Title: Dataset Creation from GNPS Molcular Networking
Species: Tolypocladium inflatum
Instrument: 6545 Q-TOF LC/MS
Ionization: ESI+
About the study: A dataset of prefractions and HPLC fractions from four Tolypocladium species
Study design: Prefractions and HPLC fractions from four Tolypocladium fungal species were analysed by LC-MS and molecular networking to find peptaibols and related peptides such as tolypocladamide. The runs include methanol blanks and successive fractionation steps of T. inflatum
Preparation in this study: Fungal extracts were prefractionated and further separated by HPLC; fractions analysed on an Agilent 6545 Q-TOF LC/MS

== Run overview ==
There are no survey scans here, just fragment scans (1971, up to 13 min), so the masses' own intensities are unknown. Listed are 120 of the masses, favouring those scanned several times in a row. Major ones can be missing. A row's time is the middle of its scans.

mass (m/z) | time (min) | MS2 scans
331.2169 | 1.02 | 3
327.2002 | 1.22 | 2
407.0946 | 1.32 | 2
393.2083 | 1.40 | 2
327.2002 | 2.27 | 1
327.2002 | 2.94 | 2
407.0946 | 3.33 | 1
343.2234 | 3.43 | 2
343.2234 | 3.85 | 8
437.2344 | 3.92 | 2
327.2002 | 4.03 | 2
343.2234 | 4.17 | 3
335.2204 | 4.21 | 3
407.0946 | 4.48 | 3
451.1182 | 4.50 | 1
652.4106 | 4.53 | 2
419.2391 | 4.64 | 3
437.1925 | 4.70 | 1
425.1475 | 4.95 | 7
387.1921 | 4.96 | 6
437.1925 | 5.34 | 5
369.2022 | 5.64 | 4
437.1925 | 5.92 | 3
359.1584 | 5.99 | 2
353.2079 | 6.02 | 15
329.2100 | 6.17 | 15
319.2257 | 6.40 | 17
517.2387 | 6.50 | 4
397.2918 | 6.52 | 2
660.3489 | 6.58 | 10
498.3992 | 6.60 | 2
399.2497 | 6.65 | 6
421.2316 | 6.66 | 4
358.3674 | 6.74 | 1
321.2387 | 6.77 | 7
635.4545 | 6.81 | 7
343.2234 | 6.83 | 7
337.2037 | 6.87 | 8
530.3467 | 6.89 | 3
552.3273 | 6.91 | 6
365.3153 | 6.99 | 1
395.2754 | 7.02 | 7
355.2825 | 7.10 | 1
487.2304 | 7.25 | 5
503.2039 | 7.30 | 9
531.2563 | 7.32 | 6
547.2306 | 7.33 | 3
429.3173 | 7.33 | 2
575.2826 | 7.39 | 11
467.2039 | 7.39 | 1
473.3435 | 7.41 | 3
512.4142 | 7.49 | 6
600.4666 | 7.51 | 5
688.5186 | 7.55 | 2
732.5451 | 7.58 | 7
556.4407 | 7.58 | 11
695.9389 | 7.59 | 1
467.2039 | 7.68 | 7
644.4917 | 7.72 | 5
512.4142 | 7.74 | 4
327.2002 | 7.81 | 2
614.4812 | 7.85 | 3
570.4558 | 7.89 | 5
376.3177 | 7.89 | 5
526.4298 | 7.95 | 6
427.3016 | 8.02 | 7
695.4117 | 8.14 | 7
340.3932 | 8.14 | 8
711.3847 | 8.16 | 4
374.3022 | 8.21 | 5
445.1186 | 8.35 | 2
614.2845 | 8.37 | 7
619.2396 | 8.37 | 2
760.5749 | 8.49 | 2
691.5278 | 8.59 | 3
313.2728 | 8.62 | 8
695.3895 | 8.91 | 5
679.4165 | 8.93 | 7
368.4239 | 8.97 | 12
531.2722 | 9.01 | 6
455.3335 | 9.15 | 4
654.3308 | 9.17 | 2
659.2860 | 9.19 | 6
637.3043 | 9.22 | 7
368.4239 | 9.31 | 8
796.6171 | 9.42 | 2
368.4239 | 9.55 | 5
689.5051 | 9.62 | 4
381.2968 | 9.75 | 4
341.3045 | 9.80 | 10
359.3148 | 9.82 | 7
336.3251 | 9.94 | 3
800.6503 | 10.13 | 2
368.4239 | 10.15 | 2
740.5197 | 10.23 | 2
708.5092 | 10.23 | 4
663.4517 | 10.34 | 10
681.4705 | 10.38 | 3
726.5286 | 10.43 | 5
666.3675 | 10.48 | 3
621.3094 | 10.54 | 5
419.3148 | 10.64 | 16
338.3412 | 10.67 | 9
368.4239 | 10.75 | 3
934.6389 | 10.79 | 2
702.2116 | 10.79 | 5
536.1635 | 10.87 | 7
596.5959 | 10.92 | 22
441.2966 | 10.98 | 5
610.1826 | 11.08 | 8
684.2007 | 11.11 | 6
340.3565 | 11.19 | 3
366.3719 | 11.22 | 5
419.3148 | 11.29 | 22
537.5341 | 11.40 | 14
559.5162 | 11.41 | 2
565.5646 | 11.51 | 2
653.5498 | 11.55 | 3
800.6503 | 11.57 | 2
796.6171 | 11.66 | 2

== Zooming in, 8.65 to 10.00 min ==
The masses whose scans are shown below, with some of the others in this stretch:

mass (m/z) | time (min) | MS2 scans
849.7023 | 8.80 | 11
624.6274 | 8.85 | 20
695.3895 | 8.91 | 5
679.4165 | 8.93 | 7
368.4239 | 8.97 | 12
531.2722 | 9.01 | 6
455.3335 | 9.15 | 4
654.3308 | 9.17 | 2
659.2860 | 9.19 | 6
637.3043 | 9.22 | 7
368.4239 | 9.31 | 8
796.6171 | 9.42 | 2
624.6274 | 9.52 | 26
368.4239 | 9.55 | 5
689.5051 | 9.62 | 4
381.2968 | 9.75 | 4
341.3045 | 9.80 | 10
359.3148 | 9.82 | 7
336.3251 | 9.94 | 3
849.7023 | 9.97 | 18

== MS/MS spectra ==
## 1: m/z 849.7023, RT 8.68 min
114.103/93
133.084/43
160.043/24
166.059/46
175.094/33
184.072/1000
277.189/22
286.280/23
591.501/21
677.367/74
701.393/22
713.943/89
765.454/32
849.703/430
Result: A weak lead: PC 39:0, C47H94NO8P, [M+NH4]+.
Peaks:
849.703 C47H98N2O8P+ (precursor)
184.072 C5H15NO4P+

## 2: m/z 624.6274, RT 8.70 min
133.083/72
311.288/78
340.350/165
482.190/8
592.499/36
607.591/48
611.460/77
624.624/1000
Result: Ion formula probably C40H82NO3+.

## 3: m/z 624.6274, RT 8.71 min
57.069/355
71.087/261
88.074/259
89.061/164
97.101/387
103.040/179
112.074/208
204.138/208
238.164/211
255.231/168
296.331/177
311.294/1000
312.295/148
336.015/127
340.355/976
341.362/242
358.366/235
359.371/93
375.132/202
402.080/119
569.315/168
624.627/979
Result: Ion formula probably C40H82NO3+.

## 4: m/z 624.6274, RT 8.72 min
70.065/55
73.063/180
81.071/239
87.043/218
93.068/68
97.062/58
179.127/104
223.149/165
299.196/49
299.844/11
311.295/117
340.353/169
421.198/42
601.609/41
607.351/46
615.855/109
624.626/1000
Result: Ion formula C40H82NO3+; adduct and structure open. A better scan would help confirm this.

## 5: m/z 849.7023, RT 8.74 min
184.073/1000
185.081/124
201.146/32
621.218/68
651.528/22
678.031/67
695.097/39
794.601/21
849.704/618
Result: Ion formula probably C47H98N2O8P+.
Peaks:
849.704 C47H98N2O8P+ (precursor)
185.081 C9H13O4+
184.073 C5H15NO4P+

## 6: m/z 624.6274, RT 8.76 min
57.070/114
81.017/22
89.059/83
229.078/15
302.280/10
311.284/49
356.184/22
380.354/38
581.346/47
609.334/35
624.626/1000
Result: Ion formula C40H82NO3+; adduct and structure open. A better scan would help confirm this.

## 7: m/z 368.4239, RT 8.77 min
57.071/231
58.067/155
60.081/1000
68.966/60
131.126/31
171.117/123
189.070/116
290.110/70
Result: [M]+ of C25H54N; probably docosyl(trimethyl)azanium, CCCCCCCCCCCCCCCCCCCCCC[N+](C)(C)C or a near isomer.
Peaks:
60.081 C3H10N+
57.071 C4H9+

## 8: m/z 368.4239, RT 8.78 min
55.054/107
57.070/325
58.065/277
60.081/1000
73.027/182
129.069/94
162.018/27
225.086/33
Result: Tentatively docosyl(trimethyl)azanium, CCCCCCCCCCCCCCCCCCCCCC[N+](C)(C)C or a related isomer (C25H54N, [M]+).
Peaks:
60.081 C3H10N+
58.065 C3H8N+
57.070 C4H9+
55.054 C4H7+

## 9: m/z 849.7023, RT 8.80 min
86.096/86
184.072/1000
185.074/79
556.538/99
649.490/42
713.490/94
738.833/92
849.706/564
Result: Ion formula probably C47H98N2O8P+.
Peaks:
849.706 C47H98N2O8P+ (precursor)
649.490 C34H70N2O7P+
184.072 C5H15NO4P+
86.096 C5H12N+

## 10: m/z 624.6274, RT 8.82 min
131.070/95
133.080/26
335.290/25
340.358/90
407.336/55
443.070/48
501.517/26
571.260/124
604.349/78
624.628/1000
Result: Ion formula C40H82NO3+; adduct and structure open. A better scan would help confirm this.

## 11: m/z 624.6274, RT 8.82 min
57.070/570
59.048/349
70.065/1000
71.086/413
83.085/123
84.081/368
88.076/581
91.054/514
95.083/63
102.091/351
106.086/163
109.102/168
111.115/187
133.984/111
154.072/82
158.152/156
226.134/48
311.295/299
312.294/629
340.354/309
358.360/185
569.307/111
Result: Ion formula probably C40H82NO3+.
Peaks:
311.295 C20H39O2+
109.102 C8H13+
106.086 C4H12NO2+
102.091 C5H12NO+
91.054 C7H7+
88.076 C4H10NO+
84.081 C5H10N+
83.085 C6H11+
71.086 C5H11+
70.065 C4H8N+
59.048 C3H7O+
57.070 C4H9+
Possible structures for C40H81NO3 [M+H]+ (probability):
2-[2-hydroxyethyl(octadecyl)amino]ethyl octadecanoate, CCCCCCCCCCCCCCCCCCN(CCO)CCOC(=O)CCCCCCCCCCCCCCCCC 30%
something else 70%

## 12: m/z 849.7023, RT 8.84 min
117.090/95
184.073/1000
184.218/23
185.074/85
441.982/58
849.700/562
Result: A weak lead: PC 39:0, C47H94NO8P, [M+NH4]+.
Peaks:
849.700 C47H98N2O8P+ (precursor)
184.073 C5H15NO4P+
117.090 C6H13O2+

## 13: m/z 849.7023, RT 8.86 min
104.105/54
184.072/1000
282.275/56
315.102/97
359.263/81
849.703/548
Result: Ion formula C47H98N2O8P+; adduct and structure open. A better scan would help confirm this.
Peaks:
849.703 C47H98N2O8P+ (precursor)
184.072 C5H15NO4P+

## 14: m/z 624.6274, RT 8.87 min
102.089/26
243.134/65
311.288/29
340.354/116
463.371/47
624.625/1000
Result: Ion formula probably C40H82NO3+.

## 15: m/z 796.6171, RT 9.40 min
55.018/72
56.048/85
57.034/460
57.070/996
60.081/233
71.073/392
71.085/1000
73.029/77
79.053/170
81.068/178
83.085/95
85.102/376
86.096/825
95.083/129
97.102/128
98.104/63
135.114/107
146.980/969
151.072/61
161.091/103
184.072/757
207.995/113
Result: Lipid PC O-36:1 (C44H88NO7P, [M+Na]+); chains and positions are not fixed. Another ion of the same compound would help confirm this.
Peaks:
151.072 C7H12NaO2+
97.102 C7H13+
86.096 C5H12N+
85.102 C6H13+
83.085 C6H11+
71.085 C5H11+
60.081 C3H10N+
57.070 C4H9+
57.034 C3H5O+
56.048 C3H6N+
55.018 C3H3O+

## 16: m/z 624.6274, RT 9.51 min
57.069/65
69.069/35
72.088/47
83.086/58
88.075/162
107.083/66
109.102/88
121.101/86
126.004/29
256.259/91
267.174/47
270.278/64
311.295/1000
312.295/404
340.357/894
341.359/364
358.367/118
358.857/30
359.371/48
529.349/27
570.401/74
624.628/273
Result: Likely formula C40H81NO3 ([M+H]+, ion C40H82NO3+). Class: Fatty Acyls.
Peaks:
624.628 C40H82NO3+ (precursor)
358.367 C22H48NO2+
340.357 C22H46NO+
311.295 C20H39O2+
270.278 C17H36NO+
121.101 C9H13+
109.102 C8H13+
88.075 C4H10NO+
83.086 C6H11+
Possible structures for C40H81NO3 [M+H]+ (probability):
2-[2-hydroxyethyl(octadecyl)amino]ethyl octadecanoate, CCCCCCCCCCCCCCCCCCN(CCO)CCOC(=O)CCCCCCCCCCCCCCCCC 54%
something else 46%

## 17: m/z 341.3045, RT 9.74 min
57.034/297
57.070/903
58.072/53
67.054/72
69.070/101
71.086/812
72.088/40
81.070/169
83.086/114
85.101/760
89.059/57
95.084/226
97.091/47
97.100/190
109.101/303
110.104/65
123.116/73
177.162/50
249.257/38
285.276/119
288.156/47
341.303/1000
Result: Ion formula C21H41O3+; adduct and structure open.
Peaks:
341.303 C21H41O3+ (precursor)
249.257 C18H33+ (loss of C3H8O3)
123.116 C9H15+
109.101 C8H13+
97.100 C7H13+
95.084 C7H11+
85.101 C6H13+
83.086 C6H11+
81.070 C6H9+
71.086 C5H11+
69.070 C5H9+
67.054 C5H7+
57.070 C4H9+
57.034 C3H5O+

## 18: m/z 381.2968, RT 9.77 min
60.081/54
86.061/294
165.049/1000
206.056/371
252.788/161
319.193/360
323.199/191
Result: Ion formula C21H42NaO4+; adduct and structure open. Another ion of the same compound would help confirm this. Some main peaks are unassigned, so the spectrum may be mixed.

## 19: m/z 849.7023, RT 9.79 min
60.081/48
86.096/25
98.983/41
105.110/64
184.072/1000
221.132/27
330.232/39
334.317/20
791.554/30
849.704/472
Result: Likely formula C47H94NO8P ([M+NH4]+, ion C47H98N2O8P+).
Peaks:
849.704 C47H98N2O8P+ (precursor)
184.072 C5H15NO4P+
60.081 C3H10N+

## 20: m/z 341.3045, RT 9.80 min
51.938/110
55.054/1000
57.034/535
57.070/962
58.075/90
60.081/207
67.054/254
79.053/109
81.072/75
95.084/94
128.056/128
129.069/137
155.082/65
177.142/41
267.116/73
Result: Ion formula C21H41O3+; adduct and structure open. A better scan would help confirm this.
Peaks:
67.054 C5H7+
57.070 C4H9+
57.034 C3H5O+
55.054 C4H7+

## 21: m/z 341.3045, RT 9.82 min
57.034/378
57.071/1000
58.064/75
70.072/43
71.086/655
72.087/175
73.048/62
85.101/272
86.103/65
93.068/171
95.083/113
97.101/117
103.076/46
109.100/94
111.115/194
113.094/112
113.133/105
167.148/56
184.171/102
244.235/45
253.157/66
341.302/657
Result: Likely the lipid MG 18:0 (C21H42O4, [M+H-H2O]+).
Peaks:
341.302 C21H41O3+ (precursor)
113.133 C8H17+
109.100 C8H13+
103.076 C5H11O2+
97.101 C7H13+
85.101 C6H13+
71.086 C5H11+
57.071 C4H9+
57.034 C3H5O+

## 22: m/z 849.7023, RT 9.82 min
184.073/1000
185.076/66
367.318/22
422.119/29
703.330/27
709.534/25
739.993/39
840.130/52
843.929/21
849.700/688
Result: Ion formula C47H98N2O8P+; adduct and structure open. A better scan would help confirm this.
Peaks:
849.700 C47H98N2O8P+ (precursor)
184.073 C5H15NO4P+

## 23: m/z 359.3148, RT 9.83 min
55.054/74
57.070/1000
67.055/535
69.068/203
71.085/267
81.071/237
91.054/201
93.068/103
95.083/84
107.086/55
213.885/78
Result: Comes out with scan 21, and the two masses fit one molecule, C21H42O4, as [M+H-H2O]+ there and [M+H]+ here. A weak lead: MG 18:0, C21H42O4, [M+H]+.
Peaks:
107.086 C8H11+
91.054 C7H7+
81.071 C6H9+
71.085 C5H11+
57.070 C4H9+
55.054 C4H7+

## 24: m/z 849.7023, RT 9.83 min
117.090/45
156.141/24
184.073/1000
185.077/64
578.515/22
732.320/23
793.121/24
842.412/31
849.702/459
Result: A weak lead: PC 39:0, C47H94NO8P, [M+NH4]+.
Peaks:
849.702 C47H98N2O8P+ (precursor)
184.073 C5H15NO4P+
117.090 C6H13O2+

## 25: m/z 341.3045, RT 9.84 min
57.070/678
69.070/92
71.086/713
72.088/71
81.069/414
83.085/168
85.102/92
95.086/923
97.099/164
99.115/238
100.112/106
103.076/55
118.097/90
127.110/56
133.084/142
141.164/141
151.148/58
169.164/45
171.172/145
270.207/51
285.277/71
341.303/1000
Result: A weak lead: MG 18:0, C21H42O4, [M+H-H2O]+.
Peaks:
341.303 C21H41O3+ (precursor)
285.277 C18H37O2+ (loss of C3H4O)
151.148 C11H19+ (loss of C10H22O3)
141.164 C10H21+
103.076 C5H11O2+
95.086 C7H11+
85.102 C6H13+
83.085 C6H11+
81.069 C6H9+
71.086 C5H11+
69.070 C5H9+
57.070 C4H9+

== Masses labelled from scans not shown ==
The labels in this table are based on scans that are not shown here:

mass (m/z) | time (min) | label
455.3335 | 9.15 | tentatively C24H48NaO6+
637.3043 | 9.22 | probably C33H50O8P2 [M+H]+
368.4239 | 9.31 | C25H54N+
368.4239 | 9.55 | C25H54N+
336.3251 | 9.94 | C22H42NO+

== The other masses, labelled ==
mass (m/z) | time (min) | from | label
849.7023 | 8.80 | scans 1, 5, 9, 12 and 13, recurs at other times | tentatively PC 39:0, C47H94NO8P [M+NH4]+ (perhaps background, or a peak's tail)
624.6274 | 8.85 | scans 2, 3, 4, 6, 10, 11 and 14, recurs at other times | tentatively C40H82NO3+ (perhaps background, or a peak's tail)
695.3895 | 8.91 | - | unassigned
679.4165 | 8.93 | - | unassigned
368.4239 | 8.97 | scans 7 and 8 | likely docosyl(trimethyl)azanium or an isomer, C25H54N [M]+, usually a lab contaminant
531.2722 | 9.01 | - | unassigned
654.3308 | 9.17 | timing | probably [M+NH4]+ of the molecule that gives 637.3043 (C33H50O8P2)
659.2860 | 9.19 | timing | probably [M+Na]+ of the molecule that gives 637.3043 (C33H50O8P2)
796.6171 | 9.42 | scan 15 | likely PC O-36:1, C44H88NO7P [M+Na]+
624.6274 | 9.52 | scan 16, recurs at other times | probably C40H81NO3 [M+H]+ (perhaps background, or a peak's tail)
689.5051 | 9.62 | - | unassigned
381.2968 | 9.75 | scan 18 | probably C21H42NaO4+ (the spectrum may be mixed)
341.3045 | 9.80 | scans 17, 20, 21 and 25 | likely MG 18:0, C21H42O4 [M+H-H2O]+
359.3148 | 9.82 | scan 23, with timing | probably [M+H]+ of the molecule that gives 341.3045 (likely MG 18:0)
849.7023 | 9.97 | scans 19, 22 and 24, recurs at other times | tentatively PC 39:0, C47H94NO8P [M+NH4]+ (perhaps background, or a peak's tail)

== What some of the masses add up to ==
- At 9.22 min, 3 masses probably come from one molecule, C33H50O8P2: 637.3043 [M+H]+, 659.2860 [M+Na]+ and 654.3308 [M+NH4]+.
- At 9.80 min, 2 masses probably come from one molecule, likely MG 18:0 (C21H42O4): 341.3045 [M+H-H2O]+ and 359.3148 [M+H]+.